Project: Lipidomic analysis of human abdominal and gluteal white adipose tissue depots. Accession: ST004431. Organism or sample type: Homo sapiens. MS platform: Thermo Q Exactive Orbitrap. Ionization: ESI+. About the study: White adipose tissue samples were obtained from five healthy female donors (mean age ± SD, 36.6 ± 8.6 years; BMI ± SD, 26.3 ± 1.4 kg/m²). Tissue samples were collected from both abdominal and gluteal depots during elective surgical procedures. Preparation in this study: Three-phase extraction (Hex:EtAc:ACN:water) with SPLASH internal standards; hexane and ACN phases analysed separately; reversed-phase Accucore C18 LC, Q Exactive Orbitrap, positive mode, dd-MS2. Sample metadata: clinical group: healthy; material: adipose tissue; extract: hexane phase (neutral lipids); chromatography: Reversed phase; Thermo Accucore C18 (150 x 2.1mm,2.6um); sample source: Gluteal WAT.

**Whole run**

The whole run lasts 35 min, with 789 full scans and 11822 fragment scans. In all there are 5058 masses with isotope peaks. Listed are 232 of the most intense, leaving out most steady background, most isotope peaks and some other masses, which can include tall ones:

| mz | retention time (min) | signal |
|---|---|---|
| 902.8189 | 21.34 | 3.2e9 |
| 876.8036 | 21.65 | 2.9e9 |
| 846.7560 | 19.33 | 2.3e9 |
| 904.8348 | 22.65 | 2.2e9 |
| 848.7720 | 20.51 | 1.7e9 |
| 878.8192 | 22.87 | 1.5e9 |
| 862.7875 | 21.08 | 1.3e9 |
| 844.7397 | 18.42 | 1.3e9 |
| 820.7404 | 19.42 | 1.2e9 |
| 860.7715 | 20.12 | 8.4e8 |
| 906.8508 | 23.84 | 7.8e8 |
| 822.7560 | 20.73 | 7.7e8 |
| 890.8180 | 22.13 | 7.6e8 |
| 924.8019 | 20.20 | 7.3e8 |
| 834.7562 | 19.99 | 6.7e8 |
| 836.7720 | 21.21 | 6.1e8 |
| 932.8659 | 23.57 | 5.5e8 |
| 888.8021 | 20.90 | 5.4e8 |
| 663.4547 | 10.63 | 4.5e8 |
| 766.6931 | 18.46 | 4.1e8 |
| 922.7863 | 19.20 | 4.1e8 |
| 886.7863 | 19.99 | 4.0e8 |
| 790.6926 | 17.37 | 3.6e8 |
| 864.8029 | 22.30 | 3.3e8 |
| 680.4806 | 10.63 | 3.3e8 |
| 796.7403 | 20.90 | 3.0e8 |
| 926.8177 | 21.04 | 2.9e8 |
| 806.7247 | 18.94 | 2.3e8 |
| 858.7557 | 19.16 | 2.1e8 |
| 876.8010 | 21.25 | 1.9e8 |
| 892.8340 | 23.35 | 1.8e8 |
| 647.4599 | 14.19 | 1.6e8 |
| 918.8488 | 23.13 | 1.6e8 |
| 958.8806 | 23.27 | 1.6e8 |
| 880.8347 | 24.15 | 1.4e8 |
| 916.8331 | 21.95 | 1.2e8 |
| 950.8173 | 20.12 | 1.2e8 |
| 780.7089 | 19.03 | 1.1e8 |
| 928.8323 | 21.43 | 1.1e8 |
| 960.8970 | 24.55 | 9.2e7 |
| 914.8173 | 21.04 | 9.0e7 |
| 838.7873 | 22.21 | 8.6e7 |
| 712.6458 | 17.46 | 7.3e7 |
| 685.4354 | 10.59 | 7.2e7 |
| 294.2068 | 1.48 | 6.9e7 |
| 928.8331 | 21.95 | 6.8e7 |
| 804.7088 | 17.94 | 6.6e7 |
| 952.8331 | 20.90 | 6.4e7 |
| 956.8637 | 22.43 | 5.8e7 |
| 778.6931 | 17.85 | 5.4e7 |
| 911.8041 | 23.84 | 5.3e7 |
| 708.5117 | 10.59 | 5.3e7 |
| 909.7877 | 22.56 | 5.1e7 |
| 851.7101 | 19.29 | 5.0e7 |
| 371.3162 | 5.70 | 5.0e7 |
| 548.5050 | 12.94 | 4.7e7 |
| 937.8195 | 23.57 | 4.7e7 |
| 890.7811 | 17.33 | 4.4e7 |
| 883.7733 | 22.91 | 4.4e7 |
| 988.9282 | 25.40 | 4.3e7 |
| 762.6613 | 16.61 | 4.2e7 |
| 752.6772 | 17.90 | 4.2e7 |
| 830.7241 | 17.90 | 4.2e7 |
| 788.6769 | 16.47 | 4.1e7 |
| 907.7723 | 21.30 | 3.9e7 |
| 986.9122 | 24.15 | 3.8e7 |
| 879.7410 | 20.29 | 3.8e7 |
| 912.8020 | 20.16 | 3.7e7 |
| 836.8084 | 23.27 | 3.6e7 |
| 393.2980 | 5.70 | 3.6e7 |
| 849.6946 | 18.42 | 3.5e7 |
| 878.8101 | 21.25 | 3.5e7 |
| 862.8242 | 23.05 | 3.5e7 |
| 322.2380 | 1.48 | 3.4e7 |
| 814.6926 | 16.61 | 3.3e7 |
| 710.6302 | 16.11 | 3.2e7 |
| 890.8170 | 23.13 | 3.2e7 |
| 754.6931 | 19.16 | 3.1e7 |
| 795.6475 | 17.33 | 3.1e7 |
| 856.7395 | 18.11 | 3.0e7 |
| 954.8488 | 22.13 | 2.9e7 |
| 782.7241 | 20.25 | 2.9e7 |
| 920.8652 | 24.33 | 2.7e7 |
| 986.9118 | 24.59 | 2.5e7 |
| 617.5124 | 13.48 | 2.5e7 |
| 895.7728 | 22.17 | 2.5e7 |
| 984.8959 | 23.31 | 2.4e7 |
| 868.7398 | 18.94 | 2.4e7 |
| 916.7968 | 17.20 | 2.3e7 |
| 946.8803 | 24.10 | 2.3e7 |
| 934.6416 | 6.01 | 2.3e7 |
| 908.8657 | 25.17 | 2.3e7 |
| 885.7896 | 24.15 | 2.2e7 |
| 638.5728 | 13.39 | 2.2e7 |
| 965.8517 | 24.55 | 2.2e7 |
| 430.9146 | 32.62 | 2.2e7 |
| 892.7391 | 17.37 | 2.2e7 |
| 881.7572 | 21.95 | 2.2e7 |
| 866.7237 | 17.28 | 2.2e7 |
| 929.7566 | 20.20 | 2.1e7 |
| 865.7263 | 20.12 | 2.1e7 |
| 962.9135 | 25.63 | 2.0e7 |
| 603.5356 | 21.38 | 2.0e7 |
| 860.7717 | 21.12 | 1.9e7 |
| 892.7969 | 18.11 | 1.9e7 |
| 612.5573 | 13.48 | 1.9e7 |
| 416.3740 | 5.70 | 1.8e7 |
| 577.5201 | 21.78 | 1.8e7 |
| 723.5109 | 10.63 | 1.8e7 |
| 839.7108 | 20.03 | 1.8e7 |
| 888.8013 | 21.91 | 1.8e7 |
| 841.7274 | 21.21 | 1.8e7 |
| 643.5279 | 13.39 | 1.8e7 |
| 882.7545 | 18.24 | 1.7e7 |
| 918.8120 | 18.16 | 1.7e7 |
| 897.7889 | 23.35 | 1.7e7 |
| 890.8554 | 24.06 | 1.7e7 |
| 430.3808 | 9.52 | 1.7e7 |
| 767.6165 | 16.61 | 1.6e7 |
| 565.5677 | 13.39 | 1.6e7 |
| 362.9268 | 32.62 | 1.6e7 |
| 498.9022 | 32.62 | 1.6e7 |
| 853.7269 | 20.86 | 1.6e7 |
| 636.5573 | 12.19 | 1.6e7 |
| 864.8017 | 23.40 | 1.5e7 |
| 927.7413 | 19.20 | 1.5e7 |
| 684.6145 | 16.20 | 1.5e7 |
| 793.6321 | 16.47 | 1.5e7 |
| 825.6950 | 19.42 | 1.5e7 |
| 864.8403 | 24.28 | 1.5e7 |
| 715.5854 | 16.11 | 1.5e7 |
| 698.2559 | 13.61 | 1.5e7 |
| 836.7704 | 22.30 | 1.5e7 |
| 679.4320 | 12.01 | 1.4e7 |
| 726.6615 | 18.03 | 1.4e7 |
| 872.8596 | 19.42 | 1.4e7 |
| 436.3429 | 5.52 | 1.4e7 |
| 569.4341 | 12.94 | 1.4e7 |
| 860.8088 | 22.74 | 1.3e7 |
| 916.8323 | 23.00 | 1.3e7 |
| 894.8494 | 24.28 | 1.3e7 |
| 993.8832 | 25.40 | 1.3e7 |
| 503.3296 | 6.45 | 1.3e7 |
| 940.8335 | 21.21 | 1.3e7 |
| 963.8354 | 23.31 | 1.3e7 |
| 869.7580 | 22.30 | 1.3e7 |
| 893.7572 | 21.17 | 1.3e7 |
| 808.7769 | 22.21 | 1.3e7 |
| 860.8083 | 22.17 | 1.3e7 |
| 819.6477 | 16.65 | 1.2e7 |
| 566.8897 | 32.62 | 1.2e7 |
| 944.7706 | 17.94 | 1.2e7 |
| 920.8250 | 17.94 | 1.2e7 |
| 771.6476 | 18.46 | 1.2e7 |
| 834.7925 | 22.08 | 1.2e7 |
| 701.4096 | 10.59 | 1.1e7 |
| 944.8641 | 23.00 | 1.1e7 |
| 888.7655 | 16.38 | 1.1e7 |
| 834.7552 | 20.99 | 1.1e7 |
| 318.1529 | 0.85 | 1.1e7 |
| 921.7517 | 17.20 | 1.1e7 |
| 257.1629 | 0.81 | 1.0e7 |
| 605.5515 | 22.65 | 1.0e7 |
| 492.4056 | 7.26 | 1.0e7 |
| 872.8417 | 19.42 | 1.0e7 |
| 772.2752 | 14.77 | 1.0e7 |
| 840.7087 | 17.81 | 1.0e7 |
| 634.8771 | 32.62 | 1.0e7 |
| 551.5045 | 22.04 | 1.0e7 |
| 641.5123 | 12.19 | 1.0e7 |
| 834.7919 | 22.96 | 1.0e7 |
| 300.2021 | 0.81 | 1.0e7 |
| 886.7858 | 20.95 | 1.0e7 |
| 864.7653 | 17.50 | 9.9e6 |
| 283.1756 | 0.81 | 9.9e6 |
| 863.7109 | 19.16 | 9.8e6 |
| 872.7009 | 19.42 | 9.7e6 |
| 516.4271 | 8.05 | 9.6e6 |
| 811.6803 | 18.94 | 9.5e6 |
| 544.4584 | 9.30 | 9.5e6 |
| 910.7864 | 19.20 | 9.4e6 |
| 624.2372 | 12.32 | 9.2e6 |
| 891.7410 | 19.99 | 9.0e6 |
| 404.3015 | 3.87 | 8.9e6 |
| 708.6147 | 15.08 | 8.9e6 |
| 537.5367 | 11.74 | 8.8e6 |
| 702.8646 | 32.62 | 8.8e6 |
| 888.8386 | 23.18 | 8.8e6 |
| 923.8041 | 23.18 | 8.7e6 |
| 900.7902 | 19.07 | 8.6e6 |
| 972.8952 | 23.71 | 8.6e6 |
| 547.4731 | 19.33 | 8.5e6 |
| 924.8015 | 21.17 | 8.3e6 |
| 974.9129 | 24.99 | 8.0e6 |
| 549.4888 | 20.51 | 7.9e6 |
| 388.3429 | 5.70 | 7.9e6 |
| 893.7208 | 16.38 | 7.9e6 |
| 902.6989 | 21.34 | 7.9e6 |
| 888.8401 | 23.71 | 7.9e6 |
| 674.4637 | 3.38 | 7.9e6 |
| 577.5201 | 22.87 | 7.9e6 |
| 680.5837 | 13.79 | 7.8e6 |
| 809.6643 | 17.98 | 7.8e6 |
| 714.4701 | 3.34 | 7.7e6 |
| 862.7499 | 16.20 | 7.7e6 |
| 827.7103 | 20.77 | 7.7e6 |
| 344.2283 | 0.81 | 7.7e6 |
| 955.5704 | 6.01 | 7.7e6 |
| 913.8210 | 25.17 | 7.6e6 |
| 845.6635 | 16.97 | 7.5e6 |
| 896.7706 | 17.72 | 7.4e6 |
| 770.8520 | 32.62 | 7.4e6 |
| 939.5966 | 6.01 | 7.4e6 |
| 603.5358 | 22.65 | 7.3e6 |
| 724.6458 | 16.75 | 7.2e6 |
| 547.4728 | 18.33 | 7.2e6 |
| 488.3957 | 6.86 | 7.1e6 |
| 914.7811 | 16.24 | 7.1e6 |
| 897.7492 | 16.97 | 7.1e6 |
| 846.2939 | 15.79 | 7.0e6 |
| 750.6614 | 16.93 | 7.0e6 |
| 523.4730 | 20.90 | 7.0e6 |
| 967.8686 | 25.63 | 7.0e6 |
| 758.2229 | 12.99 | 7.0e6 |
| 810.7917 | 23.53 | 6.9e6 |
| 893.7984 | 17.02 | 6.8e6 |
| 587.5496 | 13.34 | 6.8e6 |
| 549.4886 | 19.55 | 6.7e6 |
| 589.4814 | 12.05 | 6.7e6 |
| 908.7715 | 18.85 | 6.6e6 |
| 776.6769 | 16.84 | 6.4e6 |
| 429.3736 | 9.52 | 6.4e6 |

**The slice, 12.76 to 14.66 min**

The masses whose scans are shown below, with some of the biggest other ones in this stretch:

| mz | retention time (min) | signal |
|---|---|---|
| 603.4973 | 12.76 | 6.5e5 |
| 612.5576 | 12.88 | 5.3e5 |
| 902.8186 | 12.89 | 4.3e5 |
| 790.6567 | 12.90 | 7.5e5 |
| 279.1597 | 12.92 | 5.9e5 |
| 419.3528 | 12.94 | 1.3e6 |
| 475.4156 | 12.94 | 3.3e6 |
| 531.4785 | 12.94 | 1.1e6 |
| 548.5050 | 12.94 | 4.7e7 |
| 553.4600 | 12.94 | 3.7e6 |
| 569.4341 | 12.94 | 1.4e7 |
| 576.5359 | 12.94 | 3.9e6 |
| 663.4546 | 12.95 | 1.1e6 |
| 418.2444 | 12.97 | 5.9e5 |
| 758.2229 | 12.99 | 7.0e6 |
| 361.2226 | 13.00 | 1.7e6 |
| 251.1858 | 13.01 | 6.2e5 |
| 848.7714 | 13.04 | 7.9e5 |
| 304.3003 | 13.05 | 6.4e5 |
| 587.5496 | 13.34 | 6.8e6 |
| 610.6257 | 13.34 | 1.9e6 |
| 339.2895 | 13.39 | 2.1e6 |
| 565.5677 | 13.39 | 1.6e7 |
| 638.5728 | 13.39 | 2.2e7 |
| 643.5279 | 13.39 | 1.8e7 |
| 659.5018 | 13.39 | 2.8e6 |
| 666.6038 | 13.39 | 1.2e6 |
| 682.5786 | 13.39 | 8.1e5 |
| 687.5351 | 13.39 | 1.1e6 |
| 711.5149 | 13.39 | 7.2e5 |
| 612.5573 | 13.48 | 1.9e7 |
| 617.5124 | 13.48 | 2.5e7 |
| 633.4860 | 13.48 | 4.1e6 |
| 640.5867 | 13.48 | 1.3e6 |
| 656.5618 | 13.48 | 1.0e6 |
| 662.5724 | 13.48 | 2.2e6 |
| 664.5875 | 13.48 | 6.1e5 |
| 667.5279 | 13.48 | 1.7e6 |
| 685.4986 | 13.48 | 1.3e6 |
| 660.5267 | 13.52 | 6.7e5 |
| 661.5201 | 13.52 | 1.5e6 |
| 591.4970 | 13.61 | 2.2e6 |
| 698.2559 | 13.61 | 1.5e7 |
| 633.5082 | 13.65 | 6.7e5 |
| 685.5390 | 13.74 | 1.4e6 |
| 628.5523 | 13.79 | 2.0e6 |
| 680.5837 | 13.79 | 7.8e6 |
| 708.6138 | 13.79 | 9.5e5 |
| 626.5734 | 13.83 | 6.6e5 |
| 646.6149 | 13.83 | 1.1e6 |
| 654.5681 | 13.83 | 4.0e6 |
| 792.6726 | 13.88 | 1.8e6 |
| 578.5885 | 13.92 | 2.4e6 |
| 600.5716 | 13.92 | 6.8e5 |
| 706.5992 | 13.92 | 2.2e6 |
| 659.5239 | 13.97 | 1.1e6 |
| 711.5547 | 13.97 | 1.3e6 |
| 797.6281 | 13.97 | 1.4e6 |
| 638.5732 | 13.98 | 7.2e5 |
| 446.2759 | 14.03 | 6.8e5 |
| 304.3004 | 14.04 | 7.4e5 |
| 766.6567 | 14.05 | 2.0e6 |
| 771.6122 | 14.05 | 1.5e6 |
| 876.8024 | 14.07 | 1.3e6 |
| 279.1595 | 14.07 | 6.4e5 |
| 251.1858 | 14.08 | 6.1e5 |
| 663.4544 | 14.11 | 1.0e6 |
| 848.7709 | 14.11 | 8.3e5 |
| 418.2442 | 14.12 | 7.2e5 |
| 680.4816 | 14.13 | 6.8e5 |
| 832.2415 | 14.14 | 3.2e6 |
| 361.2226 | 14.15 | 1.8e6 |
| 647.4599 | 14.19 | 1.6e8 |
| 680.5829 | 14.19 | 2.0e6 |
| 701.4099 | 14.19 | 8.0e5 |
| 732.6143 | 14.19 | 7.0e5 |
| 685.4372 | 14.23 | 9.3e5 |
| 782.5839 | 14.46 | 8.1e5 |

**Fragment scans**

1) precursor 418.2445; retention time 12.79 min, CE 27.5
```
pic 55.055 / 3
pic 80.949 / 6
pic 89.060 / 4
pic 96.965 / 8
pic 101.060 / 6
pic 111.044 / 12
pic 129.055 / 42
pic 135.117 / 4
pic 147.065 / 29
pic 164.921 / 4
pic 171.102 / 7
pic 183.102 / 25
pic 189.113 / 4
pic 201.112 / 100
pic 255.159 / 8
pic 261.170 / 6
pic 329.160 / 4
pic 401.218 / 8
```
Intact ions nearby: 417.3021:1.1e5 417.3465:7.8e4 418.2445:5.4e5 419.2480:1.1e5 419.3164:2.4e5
The ion is C20H36NO8+. Confidence 1.00.
Peak assignments: 89.060 = C4H9O2+; 101.060 = C5H9O2+; 111.044 = C6H7O2+; 129.055 = C6H9O3+; 147.065 = C6H11O4+; 171.102 = C9H15O3+; 183.102 = C10H15O3+; 201.112 = C10H17O4+; 261.170 = C13H25O5+; 401.218 = C20H33O8+ (NH3 lost)

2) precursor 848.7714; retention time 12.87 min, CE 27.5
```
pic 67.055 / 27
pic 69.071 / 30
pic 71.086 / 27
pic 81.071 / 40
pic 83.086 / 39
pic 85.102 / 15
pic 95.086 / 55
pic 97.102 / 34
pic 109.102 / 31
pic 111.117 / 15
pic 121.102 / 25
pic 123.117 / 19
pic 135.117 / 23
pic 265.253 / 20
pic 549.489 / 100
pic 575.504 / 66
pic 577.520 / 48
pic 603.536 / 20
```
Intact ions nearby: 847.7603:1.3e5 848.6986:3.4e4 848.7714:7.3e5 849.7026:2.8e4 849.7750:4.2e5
[M+NH4]+ of TG 50:2, C53H98O6 (rule-based lipid annotation). Sum composition; the individual chains are not resolved.
Peak assignments: 67.055 = C5H7+; 69.071 = C5H9+; 71.086 = C5H11+; 81.071 = C6H9+; 83.086 = C6H11+; 85.102 = C6H13+; 95.086 = C7H11+; 97.102 = C7H13+; 109.102 = C8H13+; 111.117 = C8H15+; 265.253 = C18H33O+; 549.489 = C35H65O4+; 575.504 = C37H67O4+; 577.520 = C37H69O4+; 603.536 = C39H71O4+

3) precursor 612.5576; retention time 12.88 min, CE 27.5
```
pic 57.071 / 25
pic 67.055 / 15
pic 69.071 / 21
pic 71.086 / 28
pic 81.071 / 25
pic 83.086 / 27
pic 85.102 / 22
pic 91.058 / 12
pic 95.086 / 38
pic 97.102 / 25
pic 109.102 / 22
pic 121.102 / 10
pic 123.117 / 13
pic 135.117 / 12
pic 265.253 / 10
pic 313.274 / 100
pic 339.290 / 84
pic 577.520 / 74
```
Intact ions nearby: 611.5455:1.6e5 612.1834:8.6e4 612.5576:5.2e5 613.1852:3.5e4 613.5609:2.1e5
diacylglycerol; DG 16:0_18:1; C37H70O5; [M+NH4]+. Double-bond positions are not determined.
Peak assignments: 57.071 = C4H9+; 67.055 = C5H7+; 69.071 = C5H9+; 71.086 = C5H11+; 81.071 = C6H9+; 83.086 = C6H11+; 85.102 = C6H13+; 95.086 = C7H11+; 97.102 = C7H13+; 109.102 = C8H13+; 265.253 = C18H33O+; 577.520 = C37H69O4+ (H2O + NH3 lost)

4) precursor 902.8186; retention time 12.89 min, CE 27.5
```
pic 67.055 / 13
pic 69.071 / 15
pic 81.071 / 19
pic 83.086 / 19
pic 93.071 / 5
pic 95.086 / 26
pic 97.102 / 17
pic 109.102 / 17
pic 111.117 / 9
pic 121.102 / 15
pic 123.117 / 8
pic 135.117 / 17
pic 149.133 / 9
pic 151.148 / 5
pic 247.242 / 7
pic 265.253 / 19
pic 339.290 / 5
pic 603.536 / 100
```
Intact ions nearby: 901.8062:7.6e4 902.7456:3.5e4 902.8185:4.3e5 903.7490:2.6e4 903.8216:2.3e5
[M+NH4]+ of TG 54:3, C57H104O6 (rule-based lipid annotation). Sum composition; the individual chains are not resolved.
Peak assignments: 67.055 = C5H7+; 69.071 = C5H9+; 81.071 = C6H9+; 83.086 = C6H11+; 93.071 = C7H9+; 95.086 = C7H11+; 97.102 = C7H13+; 109.102 = C8H13+; 111.117 = C8H15+; 151.148 = C11H19+; 247.242 = C18H31+; 265.253 = C18H33O+; 603.536 = C39H71O4+

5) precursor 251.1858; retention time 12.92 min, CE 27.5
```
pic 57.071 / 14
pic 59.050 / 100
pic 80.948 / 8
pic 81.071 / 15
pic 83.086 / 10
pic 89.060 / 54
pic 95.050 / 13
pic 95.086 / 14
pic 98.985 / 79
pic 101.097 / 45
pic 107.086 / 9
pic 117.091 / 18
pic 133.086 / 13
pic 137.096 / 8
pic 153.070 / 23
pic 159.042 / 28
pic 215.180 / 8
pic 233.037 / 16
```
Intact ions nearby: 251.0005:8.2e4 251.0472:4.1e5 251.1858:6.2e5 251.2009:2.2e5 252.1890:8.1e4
Ion C12H27O5+, likely [M+H]+ of C12H26O5; structure open. Confidence 0.97.
Peak assignments: 57.071 = C4H9+; 59.050 = C3H7O+; 81.071 = C6H9+; 83.086 = C6H11+; 89.060 = C4H9O2+; 95.050 = C6H7O+; 95.086 = C7H11+; 101.097 = C6H13O+; 107.086 = C8H11+; 117.091 = C6H13O2+; 133.086 = C6H13O3+; 137.096 = C9H13O+

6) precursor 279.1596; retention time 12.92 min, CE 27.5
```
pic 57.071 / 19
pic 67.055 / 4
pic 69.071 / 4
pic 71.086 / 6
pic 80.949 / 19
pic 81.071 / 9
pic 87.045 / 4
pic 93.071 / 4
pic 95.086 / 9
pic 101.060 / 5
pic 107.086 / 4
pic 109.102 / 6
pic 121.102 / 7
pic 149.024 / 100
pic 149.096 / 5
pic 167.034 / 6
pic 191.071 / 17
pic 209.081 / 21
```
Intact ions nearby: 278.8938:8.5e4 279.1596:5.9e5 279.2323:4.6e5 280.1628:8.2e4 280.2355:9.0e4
Ion C16H23O4+, likely [M+H]+ of C16H22O4; structure open. Confidence 0.96. Class: Benzene and substituted derivatives.
Candidates for C16H22O4 [M+H]+, with the chance of each: 2-O-pentan-2-yl 1-O-propyl benzene-1,2-dicarboxylate, CCCOC(=O)c1ccccc1C(=O)OC(C)CCC 0.06; Dibutyl phthalate, CCCCOC(=O)c1ccccc1C(=O)OCCCC 0.04; Diisobutyl phthalate, CC(C)COC(=O)c1ccccc1C(=O)OCC(C)C 0.03; not listed 0.87
Peak assignments: 57.071 = C4H9+; 67.055 = C5H7+; 71.086 = C5H11+; 81.071 = C6H9+; 87.045 = C4H7O2+; 93.071 = C7H9+; 95.086 = C7H11+; 101.060 = C5H9O2+; 109.102 = C8H13+; 149.024 = C8H5O3+; 149.096 = C10H13O+; 167.034 = C8H7O4+; 191.071 = C11H11O3+ (C5H12O lost); 209.081 = C11H13O4+ (C5H10 lost)

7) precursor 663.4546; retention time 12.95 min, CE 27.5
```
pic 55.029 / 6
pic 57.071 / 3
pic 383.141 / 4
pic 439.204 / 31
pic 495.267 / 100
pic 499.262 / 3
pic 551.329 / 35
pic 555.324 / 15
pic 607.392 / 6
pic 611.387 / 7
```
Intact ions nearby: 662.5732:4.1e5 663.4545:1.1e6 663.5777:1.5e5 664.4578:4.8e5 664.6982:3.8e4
Level 2: Tris(2,4-di-tert-butylphenyl)phosphate | C42H63O4P | [M+H]+ | c1cc(OP(=O)(Oc2ccc(C(C)(C)C)cc2C(C)(C)C)Oc2ccc(C(C)(C)C)cc2C(C)(C)C)c(C(C)(C)C)cc1C(C)(C)C. Compound class: Organic acids and derivatives / Organic phosphoric acids and derivatives.
Peak assignments: 383.141 = C22H24O4P+; 439.204 = C26H32O4P+; 495.267 = C30H40O4P+; 551.329 = C34H48O4P+; 607.392 = C38H56O4P+ (C4H8 lost)

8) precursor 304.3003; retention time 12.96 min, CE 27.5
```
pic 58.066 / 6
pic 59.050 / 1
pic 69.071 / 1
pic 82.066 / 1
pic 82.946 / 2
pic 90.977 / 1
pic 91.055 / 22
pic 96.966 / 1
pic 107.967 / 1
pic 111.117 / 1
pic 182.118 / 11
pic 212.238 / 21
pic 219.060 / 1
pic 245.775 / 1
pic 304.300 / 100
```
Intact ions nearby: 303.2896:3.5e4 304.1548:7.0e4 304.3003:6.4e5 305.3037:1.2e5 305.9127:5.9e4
Benzododecinium, CCCCCCCCCCCC[N+](C)(C)Cc1ccccc1 or a close isomer (C21H38N, [M]+). Confidence 0.99. Class: Benzene and substituted derivatives.
Peak assignments: 58.066 = C3H8N+; 91.055 = C7H7+; 111.117 = C8H15+; 212.238 = C14H30N+ (C7H8 lost); 304.300 = C21H38N+ (precursor)

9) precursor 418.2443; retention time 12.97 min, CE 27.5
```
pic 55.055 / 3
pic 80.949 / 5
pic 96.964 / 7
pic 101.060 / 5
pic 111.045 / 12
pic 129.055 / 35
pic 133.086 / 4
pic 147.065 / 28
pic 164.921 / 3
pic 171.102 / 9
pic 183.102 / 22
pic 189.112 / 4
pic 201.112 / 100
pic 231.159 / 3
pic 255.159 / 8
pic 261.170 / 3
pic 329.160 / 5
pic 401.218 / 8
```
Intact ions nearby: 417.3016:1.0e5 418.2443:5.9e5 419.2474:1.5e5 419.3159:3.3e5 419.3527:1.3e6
The ion is C20H36NO8+. Confidence 1.00.
Peak assignments: 101.060 = C5H9O2+; 111.045 = C6H7O2+; 129.055 = C6H9O3+; 147.065 = C6H11O4+; 171.102 = C9H15O3+; 183.102 = C10H15O3+; 189.112 = C9H17O4+; 201.112 = C10H17O4+; 401.218 = C20H33O8+ (NH3 lost)

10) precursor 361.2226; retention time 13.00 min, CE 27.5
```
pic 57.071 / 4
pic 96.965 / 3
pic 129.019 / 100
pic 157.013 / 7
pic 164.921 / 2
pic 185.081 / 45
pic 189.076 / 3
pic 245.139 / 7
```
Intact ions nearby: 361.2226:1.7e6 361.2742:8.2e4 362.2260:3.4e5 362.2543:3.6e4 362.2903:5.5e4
[M+H]+, C18H32O7, CCCCOC(=O)CC(O)(CC(=O)OCCCC)C(=O)OCCCC, Tributyl citrate [level 2]. Class: Organic acids and derivatives / Carboxylic acids and derivatives.
Peak assignments: 57.071 = C4H9+; 129.019 = C5H5O4+; 157.013 = C6H5O5+; 185.081 = C9H13O4+

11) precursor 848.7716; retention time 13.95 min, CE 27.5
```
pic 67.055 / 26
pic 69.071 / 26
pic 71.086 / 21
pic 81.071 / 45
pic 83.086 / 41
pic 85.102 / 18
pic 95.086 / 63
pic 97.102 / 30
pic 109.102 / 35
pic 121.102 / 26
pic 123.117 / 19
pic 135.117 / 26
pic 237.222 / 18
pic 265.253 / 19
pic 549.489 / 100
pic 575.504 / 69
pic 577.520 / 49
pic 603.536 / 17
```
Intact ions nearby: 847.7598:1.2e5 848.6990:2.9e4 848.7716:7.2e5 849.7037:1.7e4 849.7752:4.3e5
Lipid: TG 50:2 (C53H98O6, [M+NH4]+). Sum composition; the individual chains are not resolved.
Peak assignments: 67.055 = C5H7+; 69.071 = C5H9+; 71.086 = C5H11+; 81.071 = C6H9+; 83.086 = C6H11+; 85.102 = C6H13+; 95.086 = C7H11+; 97.102 = C7H13+; 109.102 = C8H13+; 237.222 = C16H29O+; 265.253 = C18H33O+; 549.489 = C35H65O4+; 575.504 = C37H67O4+; 577.520 = C37H69O4+; 603.536 = C39H71O4+

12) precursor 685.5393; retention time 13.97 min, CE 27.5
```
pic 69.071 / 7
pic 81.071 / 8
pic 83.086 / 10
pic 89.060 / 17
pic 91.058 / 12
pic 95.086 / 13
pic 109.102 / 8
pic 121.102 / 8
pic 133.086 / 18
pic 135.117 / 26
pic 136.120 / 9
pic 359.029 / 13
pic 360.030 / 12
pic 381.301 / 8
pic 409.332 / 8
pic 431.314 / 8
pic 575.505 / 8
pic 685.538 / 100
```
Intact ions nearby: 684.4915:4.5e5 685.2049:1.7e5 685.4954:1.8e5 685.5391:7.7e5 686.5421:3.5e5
Tentative composition C41H74NaO6+.
Peak assignments: 69.071 = C5H9+; 81.071 = C6H9+; 83.086 = C6H11+; 95.086 = C7H11+; 109.102 = C8H13+; 381.301 = C23H41O4+; 431.314 = C25H44NaO4+; 685.538 = C41H74NaO6+ (precursor)

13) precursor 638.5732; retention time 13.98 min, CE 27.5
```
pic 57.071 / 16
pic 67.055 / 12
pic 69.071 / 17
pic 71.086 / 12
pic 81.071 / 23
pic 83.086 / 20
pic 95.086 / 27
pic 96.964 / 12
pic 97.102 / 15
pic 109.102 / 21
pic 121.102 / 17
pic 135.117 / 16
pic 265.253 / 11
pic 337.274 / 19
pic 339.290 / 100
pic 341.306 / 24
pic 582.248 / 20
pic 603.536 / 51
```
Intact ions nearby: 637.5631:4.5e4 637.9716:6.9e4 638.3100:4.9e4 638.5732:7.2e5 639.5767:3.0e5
Level 3: DG 18:1_18:1 | C39H72O5 | [M+NH4]+.
Peak assignments: 57.071 = C4H9+; 67.055 = C5H7+; 69.071 = C5H9+; 71.086 = C5H11+; 81.071 = C6H9+; 83.086 = C6H11+; 95.086 = C7H11+; 97.102 = C7H13+; 109.102 = C8H13+; 339.290 = C21H39O3+; 341.306 = C21H41O3+; 603.536 = C39H71O4+ (H2O + NH3 lost)

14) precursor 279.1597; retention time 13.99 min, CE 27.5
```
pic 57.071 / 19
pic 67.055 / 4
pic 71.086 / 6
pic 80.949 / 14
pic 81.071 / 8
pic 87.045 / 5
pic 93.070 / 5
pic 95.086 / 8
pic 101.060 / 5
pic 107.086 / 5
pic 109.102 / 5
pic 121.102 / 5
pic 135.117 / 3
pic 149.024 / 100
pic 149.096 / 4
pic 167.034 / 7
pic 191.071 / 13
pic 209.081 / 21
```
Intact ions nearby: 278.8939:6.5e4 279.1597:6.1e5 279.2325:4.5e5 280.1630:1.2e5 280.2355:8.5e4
Ion C16H23O4+, likely [M+H]+ of C16H22O4; structure open. Confidence 0.96. Class: Benzene and substituted derivatives.
Candidates for C16H22O4 [M+H]+, with the chance of each: 2-O-pentan-2-yl 1-O-propyl benzene-1,2-dicarboxylate, CCCOC(=O)c1ccccc1C(=O)OC(C)CCC 0.06; Dibutyl phthalate, CCCCOC(=O)c1ccccc1C(=O)OCCCC 0.04; Diisobutyl phthalate, CC(C)COC(=O)c1ccccc1C(=O)OCC(C)C 0.03; not listed 0.87
Peak assignments: 57.071 = C4H9+; 67.055 = C5H7+; 71.086 = C5H11+; 81.071 = C6H9+; 87.045 = C4H7O2+; 93.070 = C7H9+; 95.086 = C7H11+; 101.060 = C5H9O2+; 107.086 = C8H11+; 109.102 = C8H13+; 149.024 = C8H5O3+; 167.034 = C8H7O4+; 191.071 = C11H11O3+ (C5H12O lost); 209.081 = C11H13O4+ (C5H10 lost)

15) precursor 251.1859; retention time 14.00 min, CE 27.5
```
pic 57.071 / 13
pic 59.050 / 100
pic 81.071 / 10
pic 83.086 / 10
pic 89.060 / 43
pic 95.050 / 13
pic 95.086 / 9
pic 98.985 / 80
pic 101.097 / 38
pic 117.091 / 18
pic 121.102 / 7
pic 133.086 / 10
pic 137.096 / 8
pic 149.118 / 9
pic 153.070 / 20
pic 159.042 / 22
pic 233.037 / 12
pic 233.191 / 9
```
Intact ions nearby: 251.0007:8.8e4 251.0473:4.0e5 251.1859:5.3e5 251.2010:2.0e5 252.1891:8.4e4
Ion C12H27O5+, likely [M+H]+ of C12H26O5; structure open. Confidence 0.97.
Peak assignments: 57.071 = C4H9+; 59.050 = C3H7O+; 81.071 = C6H9+; 83.086 = C6H11+; 89.060 = C4H9O2+; 95.050 = C6H7O+; 95.086 = C7H11+; 101.097 = C6H13O+; 117.091 = C6H13O2+; 133.086 = C6H13O3+; 137.096 = C9H13O+

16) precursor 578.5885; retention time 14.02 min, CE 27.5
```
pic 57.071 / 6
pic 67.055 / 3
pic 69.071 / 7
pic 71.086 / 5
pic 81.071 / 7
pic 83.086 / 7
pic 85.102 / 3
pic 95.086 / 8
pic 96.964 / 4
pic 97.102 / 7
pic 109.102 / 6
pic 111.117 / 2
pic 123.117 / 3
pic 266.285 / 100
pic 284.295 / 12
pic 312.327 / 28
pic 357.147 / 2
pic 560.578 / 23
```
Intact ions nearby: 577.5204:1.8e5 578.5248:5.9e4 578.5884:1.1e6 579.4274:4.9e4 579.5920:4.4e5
The ion is C38H76NO2+. Confidence 1.00.
Peak assignments: 57.071 = C4H9+; 69.071 = C5H9+; 71.086 = C5H11+; 81.071 = C6H9+; 83.086 = C6H11+; 95.086 = C7H11+; 97.102 = C7H13+; 109.102 = C8H13+; 266.285 = C18H36N+; 284.295 = C18H38NO+; 312.327 = C20H42NO+; 560.578 = C38H74NO+ (H2O lost)

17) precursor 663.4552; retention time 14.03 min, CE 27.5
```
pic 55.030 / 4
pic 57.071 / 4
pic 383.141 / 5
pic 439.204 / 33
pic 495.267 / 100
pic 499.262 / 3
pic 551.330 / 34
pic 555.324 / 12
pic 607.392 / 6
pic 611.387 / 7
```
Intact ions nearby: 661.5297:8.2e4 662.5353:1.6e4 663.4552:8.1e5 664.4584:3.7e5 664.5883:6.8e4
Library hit: Tris(2,4-di-tert-butylphenyl)phosphate; C42H63O4P; [M+H]+; c1(OP(=O)(Oc2ccc(C(C)(C)C)cc2C(C)(C)C)Oc2ccc(C(C)(C)C)cc2C(C)(C)C)ccc(C(C)(C)C)cc1C(C)(C)C. Compound class: Organic acids and derivatives > Organic phosphoric acids and derivatives.
Peak assignments: 383.141 = C22H24O4P+; 439.204 = C26H32O4P+; 495.267 = C30H40O4P+; 551.330 = C34H48O4P+; 607.392 = C38H56O4P+ (C4H8 lost)

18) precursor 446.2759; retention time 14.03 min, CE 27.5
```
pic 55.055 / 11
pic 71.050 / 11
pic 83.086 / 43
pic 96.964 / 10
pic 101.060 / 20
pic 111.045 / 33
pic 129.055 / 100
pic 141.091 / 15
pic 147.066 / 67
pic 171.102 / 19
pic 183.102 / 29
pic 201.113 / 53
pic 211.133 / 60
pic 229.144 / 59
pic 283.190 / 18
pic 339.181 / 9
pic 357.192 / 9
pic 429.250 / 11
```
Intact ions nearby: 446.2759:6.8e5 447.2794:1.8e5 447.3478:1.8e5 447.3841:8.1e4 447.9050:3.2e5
Ion C22H40NO8+, likely [M+NH4]+ of C22H36O8; structure open. Confidence 0.92.
Candidates for C22H36O8 [M+NH4]+, with the chance of each: O=C1CCCCC(=O)OCCCCOC(=O)CCCCC(=O)OCCCCCCO1 (in silico) 0.09; CC1(C)COC(=O)CCCCC(=O)OCC(C)(C)COC(=O)CCCCC(=O)OC1 0.04; O=C1CCCCCCC(=O)OCCCCOC(=O)CCCCC(=O)OCCCCO1 (in silico) 0.03; not listed 0.84
Peak assignments: 55.055 = C4H7+; 71.050 = C4H7O+; 83.086 = C6H11+; 101.060 = C5H9O2+; 111.045 = C6H7O2+; 129.055 = C6H9O3+; 141.091 = C8H13O2+; 147.066 = C6H11O4+; 171.102 = C9H15O3+; 183.102 = C10H15O3+; 201.113 = C10H17O4+; 211.133 = C12H19O3+; 229.144 = C12H21O4+; 357.192 = C18H29O7+ (C4H11NO lost); 429.250 = C22H37O8+ (NH3 lost)

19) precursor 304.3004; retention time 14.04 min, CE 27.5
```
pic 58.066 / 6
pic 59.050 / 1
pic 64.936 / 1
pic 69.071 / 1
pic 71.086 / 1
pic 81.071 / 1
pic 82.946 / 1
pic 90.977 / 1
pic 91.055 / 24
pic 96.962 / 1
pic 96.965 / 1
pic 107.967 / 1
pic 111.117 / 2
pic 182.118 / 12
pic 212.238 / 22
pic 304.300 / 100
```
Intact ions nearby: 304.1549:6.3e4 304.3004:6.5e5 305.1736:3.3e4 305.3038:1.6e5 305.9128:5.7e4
Benzododecinium, CCCCCCCCCCCC[N+](C)(C)Cc1ccccc1 or a close isomer (C21H38N, [M]+). Confidence 0.99. Class: Benzene and substituted derivatives.
Peak assignments: 58.066 = C3H8N+; 91.055 = C7H7+; 111.117 = C8H15+; 212.238 = C14H30N+ (C7H8 lost); 304.300 = C21H38N+ (precursor)

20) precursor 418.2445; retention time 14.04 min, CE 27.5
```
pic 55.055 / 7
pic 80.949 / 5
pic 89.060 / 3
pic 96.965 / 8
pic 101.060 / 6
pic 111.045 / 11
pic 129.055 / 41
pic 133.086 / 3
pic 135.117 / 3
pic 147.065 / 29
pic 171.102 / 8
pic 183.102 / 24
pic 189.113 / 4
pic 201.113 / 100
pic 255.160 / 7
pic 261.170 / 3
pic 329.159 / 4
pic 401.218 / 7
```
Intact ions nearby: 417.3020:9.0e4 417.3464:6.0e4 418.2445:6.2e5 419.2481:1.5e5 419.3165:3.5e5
The ion is C20H36NO8+. Confidence 1.00.
Peak assignments: 55.055 = C4H7+; 101.060 = C5H9O2+; 111.045 = C6H7O2+; 129.055 = C6H9O3+; 147.065 = C6H11O4+; 171.102 = C9H15O3+; 183.102 = C10H15O3+; 201.113 = C10H17O4+; 255.160 = C14H23O4+; 401.218 = C20H33O8+ (NH3 lost)

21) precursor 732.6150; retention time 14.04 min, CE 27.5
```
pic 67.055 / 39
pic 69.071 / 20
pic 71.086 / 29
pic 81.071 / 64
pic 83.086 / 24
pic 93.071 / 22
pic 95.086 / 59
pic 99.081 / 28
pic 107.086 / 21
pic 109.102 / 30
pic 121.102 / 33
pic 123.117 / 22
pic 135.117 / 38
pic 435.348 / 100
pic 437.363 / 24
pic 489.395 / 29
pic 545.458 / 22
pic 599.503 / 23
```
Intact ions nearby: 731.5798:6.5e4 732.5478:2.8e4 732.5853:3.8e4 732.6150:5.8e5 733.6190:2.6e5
Level 3: TG 42:4 | C45H78O6 | [M+NH4]+. Sum composition; the individual chains are not resolved.
Peak assignments: 67.055 = C5H7+; 69.071 = C5H9+; 71.086 = C5H11+; 81.071 = C6H9+; 83.086 = C6H11+; 93.071 = C7H9+; 95.086 = C7H11+; 99.081 = C6H11O+; 107.086 = C8H11+; 109.102 = C8H13+; 435.348 = C27H47O4+; 437.363 = C27H49O4+; 489.395 = C31H53O4+; 545.458 = C35H61O4+

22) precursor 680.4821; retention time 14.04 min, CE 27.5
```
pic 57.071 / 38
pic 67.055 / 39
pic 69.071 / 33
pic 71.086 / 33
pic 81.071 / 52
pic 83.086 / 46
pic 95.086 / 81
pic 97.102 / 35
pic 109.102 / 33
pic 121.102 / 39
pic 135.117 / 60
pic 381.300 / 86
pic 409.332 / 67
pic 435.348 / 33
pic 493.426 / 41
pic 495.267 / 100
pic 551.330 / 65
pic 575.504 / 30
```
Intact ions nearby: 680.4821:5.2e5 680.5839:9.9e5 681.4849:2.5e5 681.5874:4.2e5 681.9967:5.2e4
The ion is C42H67NO4P+. Another ion of the same compound would help confirm this. Confidence 0.97.
Peak assignments: 57.071 = C4H9+; 67.055 = C5H7+; 69.071 = C5H9+; 71.086 = C5H11+; 81.071 = C6H9+; 83.086 = C6H11+; 95.086 = C7H11+; 97.102 = C7H13+; 109.102 = C8H13+; 495.267 = C30H40O4P+; 551.330 = C34H48O4P+

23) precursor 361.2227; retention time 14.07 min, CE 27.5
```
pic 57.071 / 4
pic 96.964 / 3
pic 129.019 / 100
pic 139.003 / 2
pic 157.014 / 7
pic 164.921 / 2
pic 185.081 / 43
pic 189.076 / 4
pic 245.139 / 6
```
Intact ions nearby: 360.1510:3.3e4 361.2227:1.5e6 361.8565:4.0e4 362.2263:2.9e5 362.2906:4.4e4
[M+H]+ of Tributyl citrate (C18H32O7); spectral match. CCCCOC(=O)CC(O)(CC(=O)OCCCC)C(=O)OCCCC Stereochemistry is not determined. (Organic acids and derivatives / Carboxylic acids and derivatives).
Peak assignments: 57.071 = C4H9+; 129.019 = C5H5O4+; 157.014 = C6H5O5+; 185.081 = C9H13O4+

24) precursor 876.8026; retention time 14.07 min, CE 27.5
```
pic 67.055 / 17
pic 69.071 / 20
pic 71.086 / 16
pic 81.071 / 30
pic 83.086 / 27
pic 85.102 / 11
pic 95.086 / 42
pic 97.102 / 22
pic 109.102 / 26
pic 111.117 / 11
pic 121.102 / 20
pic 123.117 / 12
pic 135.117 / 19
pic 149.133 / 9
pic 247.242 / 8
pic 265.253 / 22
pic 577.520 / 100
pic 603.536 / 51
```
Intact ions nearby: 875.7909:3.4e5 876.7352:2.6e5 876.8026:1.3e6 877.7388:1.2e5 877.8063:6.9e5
[M+NH4]+ of TG 52:2, C55H102O6 (rule-based lipid annotation).
Peak assignments: 67.055 = C5H7+; 69.071 = C5H9+; 71.086 = C5H11+; 81.071 = C6H9+; 83.086 = C6H11+; 85.102 = C6H13+; 95.086 = C7H11+; 97.102 = C7H13+; 109.102 = C8H13+; 111.117 = C8H15+; 265.253 = C18H33O+; 577.520 = C37H69O4+; 603.536 = C39H71O4+

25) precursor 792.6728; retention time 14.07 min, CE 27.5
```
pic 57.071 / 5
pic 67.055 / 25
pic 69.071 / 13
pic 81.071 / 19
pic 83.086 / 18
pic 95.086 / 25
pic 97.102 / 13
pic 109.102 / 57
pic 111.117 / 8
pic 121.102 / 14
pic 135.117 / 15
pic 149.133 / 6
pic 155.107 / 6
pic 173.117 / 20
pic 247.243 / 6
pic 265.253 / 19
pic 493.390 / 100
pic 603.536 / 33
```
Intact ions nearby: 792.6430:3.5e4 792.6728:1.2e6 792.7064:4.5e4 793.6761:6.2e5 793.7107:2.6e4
Tentative composition C48H90NO7+.
Peak assignments: 57.071 = C4H9+; 67.055 = C5H7+; 69.071 = C5H9+; 81.071 = C6H9+; 83.086 = C6H11+; 95.086 = C7H11+; 97.102 = C7H13+; 109.102 = C8H13+; 111.117 = C8H15+; 155.107 = C9H15O2+; 173.117 = C9H17O3+; 247.243 = C18H31+; 265.253 = C18H33O+; 493.390 = C30H53O5+; 603.536 = C39H71O4+

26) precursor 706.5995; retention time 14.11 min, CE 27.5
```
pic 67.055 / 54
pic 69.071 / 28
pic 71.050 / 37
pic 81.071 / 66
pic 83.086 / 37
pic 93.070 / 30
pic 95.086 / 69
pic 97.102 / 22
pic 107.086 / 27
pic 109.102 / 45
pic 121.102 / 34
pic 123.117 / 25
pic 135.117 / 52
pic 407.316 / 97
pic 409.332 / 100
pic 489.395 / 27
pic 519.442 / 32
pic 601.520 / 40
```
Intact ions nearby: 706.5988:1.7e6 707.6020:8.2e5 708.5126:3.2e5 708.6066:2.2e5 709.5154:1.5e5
Lipid: TG 40:3 (C43H76O6, [M+NH4]+). Only the total of carbons and double bonds is known.
Peak assignments: 67.055 = C5H7+; 69.071 = C5H9+; 71.050 = C4H7O+; 81.071 = C6H9+; 83.086 = C6H11+; 93.070 = C7H9+; 95.086 = C7H11+; 97.102 = C7H13+; 107.086 = C8H11+; 109.102 = C8H13+; 407.316 = C25H43O4+; 409.332 = C25H45O4+; 489.395 = C31H53O4+; 519.442 = C33H59O4+; 601.520 = C39H69O4+

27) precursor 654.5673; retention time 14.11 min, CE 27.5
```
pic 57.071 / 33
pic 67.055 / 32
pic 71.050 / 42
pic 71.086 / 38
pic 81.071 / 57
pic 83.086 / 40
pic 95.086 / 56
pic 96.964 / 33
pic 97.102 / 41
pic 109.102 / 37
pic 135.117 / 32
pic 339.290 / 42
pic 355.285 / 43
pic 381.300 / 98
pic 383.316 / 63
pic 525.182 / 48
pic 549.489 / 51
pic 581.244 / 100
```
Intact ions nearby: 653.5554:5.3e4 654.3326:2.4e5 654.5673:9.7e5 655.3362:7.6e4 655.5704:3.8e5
Level 3: TG 36:1 | C39H72O6 | [M+NH4]+. Sum composition; the individual chains are not resolved.
Peak assignments: 57.071 = C4H9+; 67.055 = C5H7+; 71.050 = C4H7O+; 71.086 = C5H11+; 81.071 = C6H9+; 83.086 = C6H11+; 95.086 = C7H11+; 97.102 = C7H13+; 109.102 = C8H13+; 339.290 = C21H39O3+; 383.316 = C23H43O4+; 549.489 = C35H65O4+

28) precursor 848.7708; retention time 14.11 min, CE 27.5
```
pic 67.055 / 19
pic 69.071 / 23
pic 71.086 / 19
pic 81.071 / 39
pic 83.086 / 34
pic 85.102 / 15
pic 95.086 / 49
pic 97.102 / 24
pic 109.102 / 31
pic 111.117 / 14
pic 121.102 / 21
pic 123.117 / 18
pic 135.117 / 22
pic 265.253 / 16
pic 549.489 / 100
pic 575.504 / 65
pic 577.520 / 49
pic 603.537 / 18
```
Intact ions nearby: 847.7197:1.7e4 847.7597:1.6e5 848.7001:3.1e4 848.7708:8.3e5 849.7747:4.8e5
triacylglycerol; TG 50:2; C53H98O6; [M+NH4]+.
Peak assignments: 67.055 = C5H7+; 69.071 = C5H9+; 71.086 = C5H11+; 81.071 = C6H9+; 83.086 = C6H11+; 85.102 = C6H13+; 95.086 = C7H11+; 97.102 = C7H13+; 109.102 = C8H13+; 111.117 = C8H15+; 549.489 = C35H65O4+; 575.504 = C37H67O4+; 577.520 = C37H69O4+; 603.537 = C39H71O4+

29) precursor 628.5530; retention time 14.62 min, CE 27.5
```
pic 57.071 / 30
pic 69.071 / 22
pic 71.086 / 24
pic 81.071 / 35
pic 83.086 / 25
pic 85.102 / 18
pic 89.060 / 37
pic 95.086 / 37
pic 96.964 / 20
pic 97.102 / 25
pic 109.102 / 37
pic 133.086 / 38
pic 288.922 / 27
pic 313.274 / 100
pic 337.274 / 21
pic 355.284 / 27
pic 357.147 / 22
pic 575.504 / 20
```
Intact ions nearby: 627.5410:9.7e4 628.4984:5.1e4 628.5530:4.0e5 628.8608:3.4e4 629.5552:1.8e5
Level 3: TG 34:0 | C37H70O6 | [M+NH4]+. Sum composition; the individual chains are not resolved.
Peak assignments: 57.071 = C4H9+; 69.071 = C5H9+; 71.086 = C5H11+; 81.071 = C6H9+; 83.086 = C6H11+; 85.102 = C6H13+; 95.086 = C7H11+; 97.102 = C7H13+; 109.102 = C8H13+; 313.274 = C19H37O3+

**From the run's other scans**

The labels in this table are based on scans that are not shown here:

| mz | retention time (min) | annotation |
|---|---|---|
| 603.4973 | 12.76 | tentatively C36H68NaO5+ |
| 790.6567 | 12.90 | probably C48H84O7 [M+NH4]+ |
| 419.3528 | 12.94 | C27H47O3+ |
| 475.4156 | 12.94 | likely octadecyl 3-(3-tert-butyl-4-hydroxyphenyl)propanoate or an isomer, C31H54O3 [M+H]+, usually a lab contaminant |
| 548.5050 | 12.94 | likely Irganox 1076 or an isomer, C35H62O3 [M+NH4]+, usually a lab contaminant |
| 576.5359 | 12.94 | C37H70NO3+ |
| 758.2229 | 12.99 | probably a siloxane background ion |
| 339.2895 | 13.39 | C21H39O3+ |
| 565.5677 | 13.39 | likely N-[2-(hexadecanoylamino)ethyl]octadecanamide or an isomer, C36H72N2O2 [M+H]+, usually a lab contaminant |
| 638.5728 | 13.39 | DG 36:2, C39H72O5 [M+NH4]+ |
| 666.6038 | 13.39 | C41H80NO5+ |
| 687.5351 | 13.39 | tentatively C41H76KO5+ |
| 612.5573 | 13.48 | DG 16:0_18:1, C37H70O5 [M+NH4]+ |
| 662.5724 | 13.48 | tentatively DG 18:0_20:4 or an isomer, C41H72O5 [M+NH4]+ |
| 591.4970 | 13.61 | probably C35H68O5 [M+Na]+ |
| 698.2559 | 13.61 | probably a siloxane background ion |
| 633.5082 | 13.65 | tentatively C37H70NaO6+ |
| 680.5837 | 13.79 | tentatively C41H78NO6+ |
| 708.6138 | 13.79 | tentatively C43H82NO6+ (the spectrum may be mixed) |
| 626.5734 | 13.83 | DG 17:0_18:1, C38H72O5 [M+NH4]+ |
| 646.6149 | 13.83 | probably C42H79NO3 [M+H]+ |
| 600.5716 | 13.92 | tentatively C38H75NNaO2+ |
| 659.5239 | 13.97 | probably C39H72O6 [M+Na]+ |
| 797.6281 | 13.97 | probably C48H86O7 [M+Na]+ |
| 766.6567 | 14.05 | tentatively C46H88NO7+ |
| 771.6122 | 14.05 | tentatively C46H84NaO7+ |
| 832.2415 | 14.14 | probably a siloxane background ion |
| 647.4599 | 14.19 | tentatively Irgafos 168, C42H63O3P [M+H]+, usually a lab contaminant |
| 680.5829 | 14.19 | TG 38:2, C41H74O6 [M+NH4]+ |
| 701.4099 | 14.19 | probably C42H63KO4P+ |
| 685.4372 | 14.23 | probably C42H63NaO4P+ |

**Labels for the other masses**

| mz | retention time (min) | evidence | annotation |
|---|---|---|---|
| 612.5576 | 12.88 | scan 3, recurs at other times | DG 16:0_18:1, C37H70O5 [M+NH4]+ (perhaps background, or a peak's tail) |
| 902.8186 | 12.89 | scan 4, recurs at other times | TG 54:3, C57H104O6 [M+NH4]+ (perhaps background, or a peak's tail) |
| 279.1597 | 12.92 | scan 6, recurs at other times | probably C16H22O4 [M+H]+ (perhaps background, or a peak's tail) |
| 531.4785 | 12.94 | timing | probably [M+H]+ of the molecule that gives 548.5050 (likely Irganox 1076 or an isomer), usually a lab contaminant |
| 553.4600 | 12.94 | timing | probably [M+Na]+ of the molecule that gives 548.5050 (likely Irganox 1076 or an isomer), usually a lab contaminant |
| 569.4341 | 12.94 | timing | probably [M+K]+ of the molecule that gives 548.5050 (likely Irganox 1076 or an isomer), usually a lab contaminant |
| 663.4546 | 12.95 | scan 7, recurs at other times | putatively Tris(2,4-di-tert-butylphenyl)phosphate, C42H63O4P [M+H]+, usually a lab contaminant (perhaps background, or a peak's tail) |
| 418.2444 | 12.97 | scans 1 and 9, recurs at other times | C20H36NO8+ (perhaps background, or a peak's tail) |
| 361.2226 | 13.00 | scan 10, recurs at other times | putatively Tributyl citrate, C18H32O7 [M+H]+, usually a lab contaminant (perhaps background, or a peak's tail) |
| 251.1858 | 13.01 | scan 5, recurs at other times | probably C12H26O5 [M+H]+ (perhaps background, or a peak's tail) |
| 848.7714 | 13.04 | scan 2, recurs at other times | TG 50:2, C53H98O6 [M+NH4]+ (perhaps background, or a peak's tail) |
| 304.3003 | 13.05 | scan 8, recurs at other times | Benzododecinium or an isomer, C21H38N [M]+, usually a lab contaminant (perhaps background, or a peak's tail) |
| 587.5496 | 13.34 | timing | probably [M+Na]+ of the molecule that gives 565.5677 (likely N-[2-(hexadecanoylamino)ethyl]octadecanamide or an isomer), usually a lab contaminant |
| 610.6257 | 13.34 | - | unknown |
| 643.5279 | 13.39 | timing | probably [M+Na]+ of the molecule that gives 638.5728 (DG 36:2) |
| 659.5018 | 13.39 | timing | probably [M+K]+ of the molecule that gives 638.5728 (DG 36:2) |
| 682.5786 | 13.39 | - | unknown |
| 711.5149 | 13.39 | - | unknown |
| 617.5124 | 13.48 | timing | probably [M+Na]+ of the molecule that gives 612.5573 (DG 16:0_18:1) |
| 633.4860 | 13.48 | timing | probably [M+K]+ of the molecule that gives 612.5573 (DG 16:0_18:1) |
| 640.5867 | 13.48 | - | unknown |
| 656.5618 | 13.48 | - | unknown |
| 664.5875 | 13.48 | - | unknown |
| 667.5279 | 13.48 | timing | probably [M+Na]+ of the molecule that gives 662.5724 (tentatively DG 18:0_20:4 or an isomer) |
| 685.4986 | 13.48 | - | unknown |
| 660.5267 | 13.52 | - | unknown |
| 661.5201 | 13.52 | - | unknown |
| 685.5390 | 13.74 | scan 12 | tentatively C41H74NaO6+ |
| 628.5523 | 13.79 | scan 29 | TG 34:0, C37H70O6 [M+NH4]+ |
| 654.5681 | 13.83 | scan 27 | TG 36:1, C39H72O6 [M+NH4]+ |
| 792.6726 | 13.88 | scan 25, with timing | probably [M+NH4]+ of the molecule that gives 797.6281 (C48H86O7) |
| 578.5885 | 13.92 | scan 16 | C38H76NO2+ |
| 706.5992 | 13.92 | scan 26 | TG 40:3, C43H76O6 [M+NH4]+ |
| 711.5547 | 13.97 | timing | probably [M+Na]+ of the molecule that gives 706.5992 (TG 40:3) |
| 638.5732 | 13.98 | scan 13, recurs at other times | DG 18:1_18:1, C39H72O5 [M+NH4]+ (perhaps background, or a peak's tail) |
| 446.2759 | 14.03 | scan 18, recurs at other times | probably C22H36O8 [M+NH4]+ (perhaps background, or a peak's tail) |
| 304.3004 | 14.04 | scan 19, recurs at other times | Benzododecinium or an isomer, C21H38N [M]+, usually a lab contaminant (perhaps background, or a peak's tail) |
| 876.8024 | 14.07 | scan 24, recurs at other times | TG 52:2, C55H102O6 [M+NH4]+ (perhaps background, or a peak's tail) |
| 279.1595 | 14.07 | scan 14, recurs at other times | probably C16H22O4 [M+H]+ (perhaps background, or a peak's tail) |
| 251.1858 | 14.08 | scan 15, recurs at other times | probably C12H26O5 [M+H]+ (perhaps background, or a peak's tail) |
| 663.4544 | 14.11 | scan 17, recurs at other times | putatively Tris(2,4-di-tert-butylphenyl)phosphate, C42H63O4P [M+H]+, usually a lab contaminant (perhaps background, or a peak's tail) |
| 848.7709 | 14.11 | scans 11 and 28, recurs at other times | TG 50:2, C53H98O6 [M+NH4]+ (perhaps background, or a peak's tail) |
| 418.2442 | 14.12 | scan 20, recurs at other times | C20H36NO8+ (perhaps background, or a peak's tail) |
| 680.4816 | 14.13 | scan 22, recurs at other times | probably C42H67NO4P+ (perhaps background, or a peak's tail) |
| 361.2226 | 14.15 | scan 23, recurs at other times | putatively Tributyl citrate, C18H32O7 [M+H]+, usually a lab contaminant (perhaps background, or a peak's tail) |
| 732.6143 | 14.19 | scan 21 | TG 42:4, C45H78O6 [M+NH4]+ |
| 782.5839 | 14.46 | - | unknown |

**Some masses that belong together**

- At 12.94 min, 4 masses probably come from one molecule, likely Irganox 1076 or an isomer (C35H62O3), usually a lab contaminant: 548.5050 [M+NH4]+, 531.4785 [M+H]+, 553.4600 [M+Na]+ and 569.4341 [M+K]+.
- At 13.39 min, 3 masses probably come from one molecule, DG 36:2 (C39H72O5): 638.5728 [M+NH4]+, 643.5279 [M+Na]+ and 659.5018 [M+K]+.
- At 13.39 min, 2 masses probably come from one molecule, likely N-[2-(hexadecanoylamino)ethyl]octadecanamide or an isomer (C36H72N2O2), usually a lab contaminant: 565.5677 [M+H]+ and 587.5496 [M+Na]+.
- At 13.48 min, 3 masses probably come from one molecule, DG 16:0_18:1 (C37H70O5): 612.5573 [M+NH4]+, 617.5124 [M+Na]+ and 633.4860 [M+K]+.
- At 13.48 min, 2 masses probably come from one molecule, tentatively DG 18:0_20:4 or an isomer (C41H72O5): 662.5724 [M+NH4]+ and 667.5279 [M+Na]+.
- At 13.92 min, 2 masses probably come from one molecule, TG 40:3 (C43H76O6): 706.5992 [M+NH4]+ and 711.5547 [M+Na]+.
- At 13.97 min, 2 masses probably come from one molecule, C48H86O7: 797.6281 [M+Na]+ and 792.6726 [M+NH4]+.